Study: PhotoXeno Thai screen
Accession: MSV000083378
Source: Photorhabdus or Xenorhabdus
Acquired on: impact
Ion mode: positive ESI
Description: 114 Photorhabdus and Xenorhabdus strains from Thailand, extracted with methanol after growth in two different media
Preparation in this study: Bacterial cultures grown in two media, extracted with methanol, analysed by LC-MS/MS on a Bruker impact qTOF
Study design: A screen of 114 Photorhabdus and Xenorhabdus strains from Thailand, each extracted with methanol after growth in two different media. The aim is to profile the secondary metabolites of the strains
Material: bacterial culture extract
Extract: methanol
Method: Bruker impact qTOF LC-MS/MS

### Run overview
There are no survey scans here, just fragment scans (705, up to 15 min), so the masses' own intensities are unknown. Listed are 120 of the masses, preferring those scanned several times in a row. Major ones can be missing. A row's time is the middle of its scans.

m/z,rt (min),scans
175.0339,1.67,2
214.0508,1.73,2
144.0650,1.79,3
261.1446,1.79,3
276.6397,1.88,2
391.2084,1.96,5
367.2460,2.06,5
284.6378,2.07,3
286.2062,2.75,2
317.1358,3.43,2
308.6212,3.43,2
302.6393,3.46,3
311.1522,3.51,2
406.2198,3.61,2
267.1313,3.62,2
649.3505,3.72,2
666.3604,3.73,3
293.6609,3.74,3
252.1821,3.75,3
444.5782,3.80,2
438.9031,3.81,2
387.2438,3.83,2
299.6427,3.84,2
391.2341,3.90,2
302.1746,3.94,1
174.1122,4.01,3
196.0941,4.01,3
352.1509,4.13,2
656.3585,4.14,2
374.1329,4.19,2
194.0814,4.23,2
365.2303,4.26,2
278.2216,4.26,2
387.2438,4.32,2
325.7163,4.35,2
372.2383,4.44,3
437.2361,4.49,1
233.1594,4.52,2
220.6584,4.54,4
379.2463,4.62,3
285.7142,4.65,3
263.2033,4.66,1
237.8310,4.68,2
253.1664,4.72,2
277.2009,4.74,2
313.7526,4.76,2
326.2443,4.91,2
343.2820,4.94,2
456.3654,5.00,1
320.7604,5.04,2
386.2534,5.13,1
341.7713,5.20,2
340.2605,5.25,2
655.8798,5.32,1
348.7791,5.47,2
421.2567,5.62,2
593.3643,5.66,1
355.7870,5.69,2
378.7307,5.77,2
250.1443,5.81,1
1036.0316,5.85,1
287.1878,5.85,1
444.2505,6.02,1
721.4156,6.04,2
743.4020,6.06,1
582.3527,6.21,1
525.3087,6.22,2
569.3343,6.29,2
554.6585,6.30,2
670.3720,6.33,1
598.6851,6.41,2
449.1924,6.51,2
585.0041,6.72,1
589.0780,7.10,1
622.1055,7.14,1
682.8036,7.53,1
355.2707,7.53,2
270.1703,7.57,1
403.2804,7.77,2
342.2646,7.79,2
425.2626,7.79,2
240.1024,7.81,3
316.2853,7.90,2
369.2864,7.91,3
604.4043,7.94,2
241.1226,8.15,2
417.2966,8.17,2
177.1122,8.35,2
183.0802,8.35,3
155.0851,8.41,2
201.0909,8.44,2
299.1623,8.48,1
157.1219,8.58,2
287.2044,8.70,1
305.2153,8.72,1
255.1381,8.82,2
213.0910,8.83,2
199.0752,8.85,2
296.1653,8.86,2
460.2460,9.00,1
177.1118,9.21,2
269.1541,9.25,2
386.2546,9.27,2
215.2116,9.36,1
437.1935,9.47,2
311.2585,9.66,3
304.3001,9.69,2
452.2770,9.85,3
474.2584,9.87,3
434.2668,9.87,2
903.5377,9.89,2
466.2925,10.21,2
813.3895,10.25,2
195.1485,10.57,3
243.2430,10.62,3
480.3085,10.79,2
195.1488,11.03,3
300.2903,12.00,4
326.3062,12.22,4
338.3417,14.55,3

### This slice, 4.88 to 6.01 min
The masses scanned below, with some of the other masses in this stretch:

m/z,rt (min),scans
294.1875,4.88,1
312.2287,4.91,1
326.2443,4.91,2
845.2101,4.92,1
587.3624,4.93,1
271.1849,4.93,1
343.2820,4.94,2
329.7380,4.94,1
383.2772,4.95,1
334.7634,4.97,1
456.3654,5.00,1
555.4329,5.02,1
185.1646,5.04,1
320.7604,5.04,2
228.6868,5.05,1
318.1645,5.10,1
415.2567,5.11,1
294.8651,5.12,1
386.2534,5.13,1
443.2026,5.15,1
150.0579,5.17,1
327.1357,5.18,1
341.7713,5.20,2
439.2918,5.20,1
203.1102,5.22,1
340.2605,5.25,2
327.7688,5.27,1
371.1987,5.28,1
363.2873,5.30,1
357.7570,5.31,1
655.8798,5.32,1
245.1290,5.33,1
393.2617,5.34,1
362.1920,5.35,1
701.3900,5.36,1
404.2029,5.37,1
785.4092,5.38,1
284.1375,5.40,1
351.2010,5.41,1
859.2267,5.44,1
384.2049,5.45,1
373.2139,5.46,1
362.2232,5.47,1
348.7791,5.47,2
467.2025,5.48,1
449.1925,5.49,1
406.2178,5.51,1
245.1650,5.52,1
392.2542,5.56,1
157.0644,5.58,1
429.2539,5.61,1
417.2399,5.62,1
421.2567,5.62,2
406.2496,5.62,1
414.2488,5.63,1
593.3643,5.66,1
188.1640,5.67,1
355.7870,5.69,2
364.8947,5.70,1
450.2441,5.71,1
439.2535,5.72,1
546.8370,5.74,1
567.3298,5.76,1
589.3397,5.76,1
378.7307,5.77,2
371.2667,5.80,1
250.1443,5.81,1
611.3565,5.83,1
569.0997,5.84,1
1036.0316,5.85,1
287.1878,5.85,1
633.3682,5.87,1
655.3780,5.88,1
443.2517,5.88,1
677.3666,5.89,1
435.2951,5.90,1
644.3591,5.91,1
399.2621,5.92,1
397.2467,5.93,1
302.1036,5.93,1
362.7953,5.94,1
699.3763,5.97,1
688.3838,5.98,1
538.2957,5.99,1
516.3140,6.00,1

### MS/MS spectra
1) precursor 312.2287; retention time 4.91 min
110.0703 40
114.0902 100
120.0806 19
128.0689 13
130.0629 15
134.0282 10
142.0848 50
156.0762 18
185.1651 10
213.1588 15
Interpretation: No confident formula. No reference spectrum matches.

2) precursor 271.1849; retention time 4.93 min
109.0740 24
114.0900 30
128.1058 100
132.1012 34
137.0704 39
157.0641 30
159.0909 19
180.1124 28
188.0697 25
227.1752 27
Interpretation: No confident formula. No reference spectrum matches.

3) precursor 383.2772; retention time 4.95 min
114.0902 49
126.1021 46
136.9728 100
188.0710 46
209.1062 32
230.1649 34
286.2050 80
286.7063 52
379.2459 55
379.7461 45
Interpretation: No confident formula. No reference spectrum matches.

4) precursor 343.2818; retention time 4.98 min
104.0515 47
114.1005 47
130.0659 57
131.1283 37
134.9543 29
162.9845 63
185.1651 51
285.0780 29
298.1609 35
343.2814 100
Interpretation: Best ion formula, uncertain: C16H35N6O2+. This scan alone may not settle the call.
Assigned peaks:
m/z 343.2814 C16H35N6O2+ (precursor)
m/z 185.1651 C10H21N2O+
m/z 131.1283 C5H15N4+
m/z 130.0659 C9H8N+
m/z 114.1005 C5H12N3+

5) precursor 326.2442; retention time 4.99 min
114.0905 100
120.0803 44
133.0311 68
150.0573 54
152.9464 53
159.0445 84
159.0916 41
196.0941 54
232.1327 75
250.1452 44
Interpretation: No confident formula. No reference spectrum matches.

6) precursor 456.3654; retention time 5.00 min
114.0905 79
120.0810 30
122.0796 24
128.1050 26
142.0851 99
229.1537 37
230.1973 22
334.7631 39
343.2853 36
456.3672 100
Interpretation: By mass alone: 122.0796 C4H12NO3+. No confident formula. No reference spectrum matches.

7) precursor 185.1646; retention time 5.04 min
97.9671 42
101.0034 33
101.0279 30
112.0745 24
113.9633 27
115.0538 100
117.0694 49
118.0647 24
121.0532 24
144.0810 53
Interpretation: No confident formula. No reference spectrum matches.

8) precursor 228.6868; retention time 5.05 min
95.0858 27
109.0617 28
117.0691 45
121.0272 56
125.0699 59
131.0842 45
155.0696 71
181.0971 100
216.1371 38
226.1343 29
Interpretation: No confident formula. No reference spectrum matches.

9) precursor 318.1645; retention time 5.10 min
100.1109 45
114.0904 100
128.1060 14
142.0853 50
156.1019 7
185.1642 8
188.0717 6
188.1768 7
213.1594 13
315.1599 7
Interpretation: By mass alone: 100.1109 C6H14N+. Formula candidates: C13H24N3O6+ 0.18. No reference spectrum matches.

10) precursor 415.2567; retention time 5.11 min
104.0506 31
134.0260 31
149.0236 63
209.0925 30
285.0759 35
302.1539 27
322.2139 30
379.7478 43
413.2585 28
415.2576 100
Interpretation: No confident formula. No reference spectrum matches.

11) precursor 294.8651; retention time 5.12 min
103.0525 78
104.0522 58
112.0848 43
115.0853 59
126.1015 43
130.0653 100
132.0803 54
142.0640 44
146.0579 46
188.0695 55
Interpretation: No confident formula. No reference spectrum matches.

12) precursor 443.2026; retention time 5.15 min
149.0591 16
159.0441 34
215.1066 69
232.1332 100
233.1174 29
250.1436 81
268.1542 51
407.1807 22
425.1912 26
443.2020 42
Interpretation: [M+H]+ of C20H30N2O9, probably Amicoumacin B, CC(C)CC(NC(=O)C(O)C(O)C(N)CC(=O)O)C(O)Cc1cccc(O)c1C(=O)O. Class: Carboxylic acids and derivatives.
Assigned peaks:
m/z 443.2020 C20H31N2O9+ (precursor)
m/z 425.1912 C20H29N2O8+ (loss of H2O)
m/z 407.1807 C20H27N2O7+ (loss of 2 H2O)
m/z 268.1542 C14H22NO4+
m/z 250.1436 C14H20NO3+
m/z 233.1174 C14H17O3+
m/z 232.1332 C14H18NO2+
m/z 215.1066 C14H15O2+
m/z 159.0441 C10H7O2+
m/z 149.0591 C9H9O2+
Candidates for C20H30N2O9 [M+H]+, with the chance of each:
74% Amicoumacin B, CC(C)CC(NC(=O)C(O)C(O)C(N)CC(=O)O)C(O)Cc1cccc(O)c1C(=O)O
26% none of these

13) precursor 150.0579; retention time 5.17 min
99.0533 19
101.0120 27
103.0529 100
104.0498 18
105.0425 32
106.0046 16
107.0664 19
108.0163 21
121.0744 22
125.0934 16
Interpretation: No confident formula. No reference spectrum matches.

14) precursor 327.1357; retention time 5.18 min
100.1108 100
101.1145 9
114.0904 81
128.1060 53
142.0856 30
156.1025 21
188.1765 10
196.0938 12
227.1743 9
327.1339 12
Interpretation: By mass alone: 100.1108 C6H14N+. Formula candidates: C15H23N2O4S+ 0.21. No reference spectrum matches.

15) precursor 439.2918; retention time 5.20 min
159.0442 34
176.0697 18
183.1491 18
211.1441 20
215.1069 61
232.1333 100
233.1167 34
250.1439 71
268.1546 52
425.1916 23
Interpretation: Best ion formula, uncertain: C22H39N4O5+.
Assigned peaks:
m/z 268.1546 C14H22NO4+
m/z 250.1439 C14H20NO3+
m/z 233.1167 C14H17O3+
m/z 232.1333 C14H18NO2+
m/z 215.1069 C14H15O2+
m/z 211.1441 C11H19N2O2+
m/z 183.1491 C10H19N2O+
m/z 176.0697 C10H10NO2+
m/z 159.0442 C10H7O2+

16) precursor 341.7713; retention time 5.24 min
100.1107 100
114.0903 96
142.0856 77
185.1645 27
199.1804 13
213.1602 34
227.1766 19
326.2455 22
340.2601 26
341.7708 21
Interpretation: By mass alone: 100.1107 C6H14N+. No confident formula. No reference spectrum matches.

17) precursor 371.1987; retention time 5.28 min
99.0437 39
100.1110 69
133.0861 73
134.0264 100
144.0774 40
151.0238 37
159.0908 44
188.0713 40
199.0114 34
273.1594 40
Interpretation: By mass alone: 100.1110 C6H14N+. Formula candidates: C18H31N2O4S+ 0.08. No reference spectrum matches.

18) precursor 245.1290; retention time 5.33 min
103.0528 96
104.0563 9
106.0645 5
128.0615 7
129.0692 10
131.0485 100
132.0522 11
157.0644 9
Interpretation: Best ion formula, uncertain: C14H17N2O2+. This scan alone may not settle the call.
Assigned peaks:
m/z 157.0644 C11H9O+ (loss of C3H8N2O)
m/z 131.0485 C9H7O+
m/z 129.0692 C10H9+
m/z 106.0645 C7H8N+
m/z 103.0528 C8H7+

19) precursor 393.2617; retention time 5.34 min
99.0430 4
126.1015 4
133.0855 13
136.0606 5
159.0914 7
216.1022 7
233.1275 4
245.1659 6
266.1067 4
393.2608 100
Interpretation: No confident formula. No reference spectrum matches.

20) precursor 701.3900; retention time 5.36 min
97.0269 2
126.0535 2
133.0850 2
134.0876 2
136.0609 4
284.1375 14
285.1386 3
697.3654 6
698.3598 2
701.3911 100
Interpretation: Best ion formula, uncertain: C30H62NaO16+. This ion alone may not settle the call.

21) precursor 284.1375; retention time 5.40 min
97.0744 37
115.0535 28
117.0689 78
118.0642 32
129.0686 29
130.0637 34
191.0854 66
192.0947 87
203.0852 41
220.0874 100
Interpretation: Best ion formula, uncertain: C16H18N3O2+.
Assigned peaks:
m/z 191.0854 C15H11+ (loss of CH7N3O2)
m/z 130.0637 C9H8N+
m/z 129.0686 C10H9+
m/z 118.0642 C8H8N+
m/z 117.0689 C9H9+
m/z 115.0535 C9H7+
m/z 97.0744 C5H9N2+

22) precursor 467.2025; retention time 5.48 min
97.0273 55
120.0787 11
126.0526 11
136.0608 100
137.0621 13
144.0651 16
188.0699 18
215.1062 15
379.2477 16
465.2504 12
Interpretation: Best ion formula, uncertain: C22H31N2O9+. This ion alone may not settle the call.
Assigned peaks:
m/z 215.1062 C14H15O2+
m/z 188.0699 C11H10NO2+
m/z 144.0651 C6H10NO3+
m/z 136.0608 C4H10NO4+
m/z 126.0526 C6H8NO2+
m/z 120.0787 C8H10N+
m/z 97.0273 C5H5O2+

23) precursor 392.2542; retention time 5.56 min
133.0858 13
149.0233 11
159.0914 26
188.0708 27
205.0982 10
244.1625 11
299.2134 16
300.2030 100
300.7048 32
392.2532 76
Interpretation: No confident formula. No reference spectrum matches.

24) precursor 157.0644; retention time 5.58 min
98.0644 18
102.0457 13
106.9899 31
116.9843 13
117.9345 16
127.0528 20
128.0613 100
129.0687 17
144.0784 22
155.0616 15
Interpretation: Best ion formula, uncertain: C11H9O+. Some main peaks are unassigned, so the spectrum may be mixed.

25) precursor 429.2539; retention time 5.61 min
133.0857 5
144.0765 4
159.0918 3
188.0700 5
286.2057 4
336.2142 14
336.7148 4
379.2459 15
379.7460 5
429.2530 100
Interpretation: No confident formula. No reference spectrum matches.

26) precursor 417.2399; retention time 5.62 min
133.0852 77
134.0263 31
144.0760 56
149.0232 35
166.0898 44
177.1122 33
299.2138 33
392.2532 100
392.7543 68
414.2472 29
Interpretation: Ion C23H33N2O5+, likely [M+H]+ of C23H32N2O5; structure open. Some main peaks are unassigned, so the spectrum may be mixed.

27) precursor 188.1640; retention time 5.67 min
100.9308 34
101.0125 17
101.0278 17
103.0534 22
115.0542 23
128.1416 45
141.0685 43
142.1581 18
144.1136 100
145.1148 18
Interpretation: Ion C10H22NO2+, likely [M+H]+ of C10H21NO2; structure open. Some main peaks are unassigned, so the spectrum may be mixed.

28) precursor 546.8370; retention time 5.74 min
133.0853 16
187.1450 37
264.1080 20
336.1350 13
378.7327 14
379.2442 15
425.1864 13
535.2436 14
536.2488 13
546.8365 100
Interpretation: No confident formula. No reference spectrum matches.

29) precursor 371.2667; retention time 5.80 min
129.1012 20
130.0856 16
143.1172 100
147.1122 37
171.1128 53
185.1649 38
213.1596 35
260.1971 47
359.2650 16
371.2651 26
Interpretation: Best ion formula, uncertain: C23H35N2O2+. This scan alone may not settle the call.
Assigned peaks:
m/z 371.2651 C23H35N2O2+ (precursor)
m/z 260.1971 C17H26NO+
m/z 213.1596 C11H21N2O2+
m/z 185.1649 C10H21N2O+
m/z 171.1128 C8H15N2O2+
m/z 147.1122 C6H15N2O2+
m/z 143.1172 C7H15N2O+
m/z 130.0856 C6H12NO2+
m/z 129.1012 C6H13N2O+

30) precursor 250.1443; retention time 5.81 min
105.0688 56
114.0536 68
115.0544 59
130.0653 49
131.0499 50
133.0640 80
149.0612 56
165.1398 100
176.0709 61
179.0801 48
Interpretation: Best ion formula, uncertain: C14H20NO3+. This scan alone may not settle the call.
Assigned peaks:
m/z 176.0709 C10H10NO2+ (loss of C4H10O)
m/z 133.0640 C9H9O+
m/z 131.0499 C9H7O+
m/z 130.0653 C9H8N+
m/z 115.0544 C9H7+
m/z 114.0536 C5H8NO2+
m/z 105.0688 C8H9+

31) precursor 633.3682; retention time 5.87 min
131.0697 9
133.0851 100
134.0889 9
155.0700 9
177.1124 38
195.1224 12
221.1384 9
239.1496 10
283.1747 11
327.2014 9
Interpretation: Best ion formula, uncertain: C28H57O15+. This scan alone may not settle the call.
Assigned peaks:
m/z 327.2014 C14H31O8+
m/z 283.1747 C12H27O7+
m/z 239.1496 C10H23O6+
m/z 221.1384 C10H21O5+
m/z 195.1224 C8H19O5+
m/z 177.1124 C8H17O4+
m/z 155.0700 C8H11O3+
m/z 133.0851 C6H13O3+
m/z 131.0697 C6H11O3+
Candidates for C28H56O15 [M+H]+, with the chance of each:
27% COC(=O)CCOCCOCCOCCOCCOCCOCCOCCOCCOCCOCCOCCOCCO
7% CC(=O)OCCOCCOCCOCCOCCOCCOCCOCCOCCOCCOCCOCCOCCO
66% none of these

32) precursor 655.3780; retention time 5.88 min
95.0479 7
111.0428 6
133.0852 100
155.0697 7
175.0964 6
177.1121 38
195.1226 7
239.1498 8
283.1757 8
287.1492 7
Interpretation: Formula candidates: C38H55O9+ 0.34. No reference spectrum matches.

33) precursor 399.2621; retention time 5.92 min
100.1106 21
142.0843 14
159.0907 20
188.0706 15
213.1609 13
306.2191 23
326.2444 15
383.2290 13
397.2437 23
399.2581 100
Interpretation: By mass alone: 100.1106 C6H14N+. Formula candidates: C24H35N2O3+ 0.14. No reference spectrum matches.

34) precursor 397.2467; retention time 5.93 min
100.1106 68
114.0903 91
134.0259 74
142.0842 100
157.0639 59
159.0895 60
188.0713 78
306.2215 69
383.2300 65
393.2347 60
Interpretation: By mass alone: 100.1106 C6H14N+. No confident formula. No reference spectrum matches.

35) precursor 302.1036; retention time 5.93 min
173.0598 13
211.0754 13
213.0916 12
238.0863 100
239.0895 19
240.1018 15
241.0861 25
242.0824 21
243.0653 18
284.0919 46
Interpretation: Reads as metal adduct ion.

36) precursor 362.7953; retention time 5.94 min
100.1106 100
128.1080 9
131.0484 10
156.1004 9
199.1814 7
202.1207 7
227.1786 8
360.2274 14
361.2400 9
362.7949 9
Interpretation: By mass alone: 128.1080 C7H14NO+, 100.1106 C6H14N+. No confident formula. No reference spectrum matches.

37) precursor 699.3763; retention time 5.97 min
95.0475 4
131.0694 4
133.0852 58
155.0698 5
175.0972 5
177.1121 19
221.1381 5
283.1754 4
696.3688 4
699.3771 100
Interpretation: Formula candidates: C32H59O16+ 0.43. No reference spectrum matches.

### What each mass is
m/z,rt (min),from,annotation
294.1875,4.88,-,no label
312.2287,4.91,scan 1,no label
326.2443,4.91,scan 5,no label
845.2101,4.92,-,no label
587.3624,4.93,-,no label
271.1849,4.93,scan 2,no label
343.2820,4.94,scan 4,tentatively C16H35N6O2+
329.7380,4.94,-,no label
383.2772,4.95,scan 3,no label
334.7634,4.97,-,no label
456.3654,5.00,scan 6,no label
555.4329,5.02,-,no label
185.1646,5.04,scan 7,no label
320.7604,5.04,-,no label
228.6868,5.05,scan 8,no label
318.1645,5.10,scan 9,no label
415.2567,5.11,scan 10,no label
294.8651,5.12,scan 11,no label
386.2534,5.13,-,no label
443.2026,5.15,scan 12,"likely Amicoumacin B, C20H30N2O9 [M+H]+"
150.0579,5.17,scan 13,no label
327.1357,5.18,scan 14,no label
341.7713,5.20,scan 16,no label
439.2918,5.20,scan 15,tentatively C22H39N4O5+
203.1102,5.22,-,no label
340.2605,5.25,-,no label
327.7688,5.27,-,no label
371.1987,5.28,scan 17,no label
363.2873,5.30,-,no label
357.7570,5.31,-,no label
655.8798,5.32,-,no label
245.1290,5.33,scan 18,tentatively C14H17N2O2+
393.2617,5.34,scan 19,no label
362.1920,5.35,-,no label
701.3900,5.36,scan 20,tentatively C30H62NaO16+
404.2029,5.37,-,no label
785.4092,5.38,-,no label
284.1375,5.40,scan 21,tentatively C16H18N3O2+
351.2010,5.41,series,"probably an ethoxylated polymer, in a series 44.026 Da apart in neutral mass"
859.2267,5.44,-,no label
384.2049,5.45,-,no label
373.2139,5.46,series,"probably an ethoxylated polymer, in a series 44.026 Da apart in neutral mass"
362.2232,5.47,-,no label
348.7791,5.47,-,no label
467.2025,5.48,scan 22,tentatively C22H31N2O9+
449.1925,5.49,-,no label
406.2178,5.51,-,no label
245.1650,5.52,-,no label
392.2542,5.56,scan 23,no label
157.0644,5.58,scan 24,tentatively C11H9O+ (the spectrum may be mixed)
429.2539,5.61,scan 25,no label
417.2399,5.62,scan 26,probably C23H32N2O5 [M+H]+ (the spectrum may be mixed)
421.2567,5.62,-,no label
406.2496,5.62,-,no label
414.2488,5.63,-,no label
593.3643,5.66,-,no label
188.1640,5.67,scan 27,probably C10H21NO2 [M+H]+ (the spectrum may be mixed)
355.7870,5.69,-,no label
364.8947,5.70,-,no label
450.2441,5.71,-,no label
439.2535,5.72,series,"probably an ethoxylated polymer, in a series 44.026 Da apart in neutral mass"
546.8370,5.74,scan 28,no label
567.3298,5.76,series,"probably an ethoxylated polymer, in a series 44.026 Da apart in neutral mass"
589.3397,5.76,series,"probably an ethoxylated polymer, in a series 44.026 Da apart in neutral mass"
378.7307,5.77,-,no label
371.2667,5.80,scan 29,tentatively C23H35N2O2+
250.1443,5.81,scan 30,tentatively C14H20NO3+
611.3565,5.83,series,"probably an ethoxylated polymer, in a series 44.026 Da apart in neutral mass"
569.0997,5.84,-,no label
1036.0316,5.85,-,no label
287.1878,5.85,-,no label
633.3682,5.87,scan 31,"tentatively C28H57O15+, in a PEG-type series, so probably a contaminant"
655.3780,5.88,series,"probably an ethoxylated polymer, in a series 44.026 Da apart in neutral mass"
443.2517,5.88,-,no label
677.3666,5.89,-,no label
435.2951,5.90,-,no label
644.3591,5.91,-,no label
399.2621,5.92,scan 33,no label
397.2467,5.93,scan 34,no label
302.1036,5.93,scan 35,probably a metal adduct ion
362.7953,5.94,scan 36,no label
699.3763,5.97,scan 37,no label
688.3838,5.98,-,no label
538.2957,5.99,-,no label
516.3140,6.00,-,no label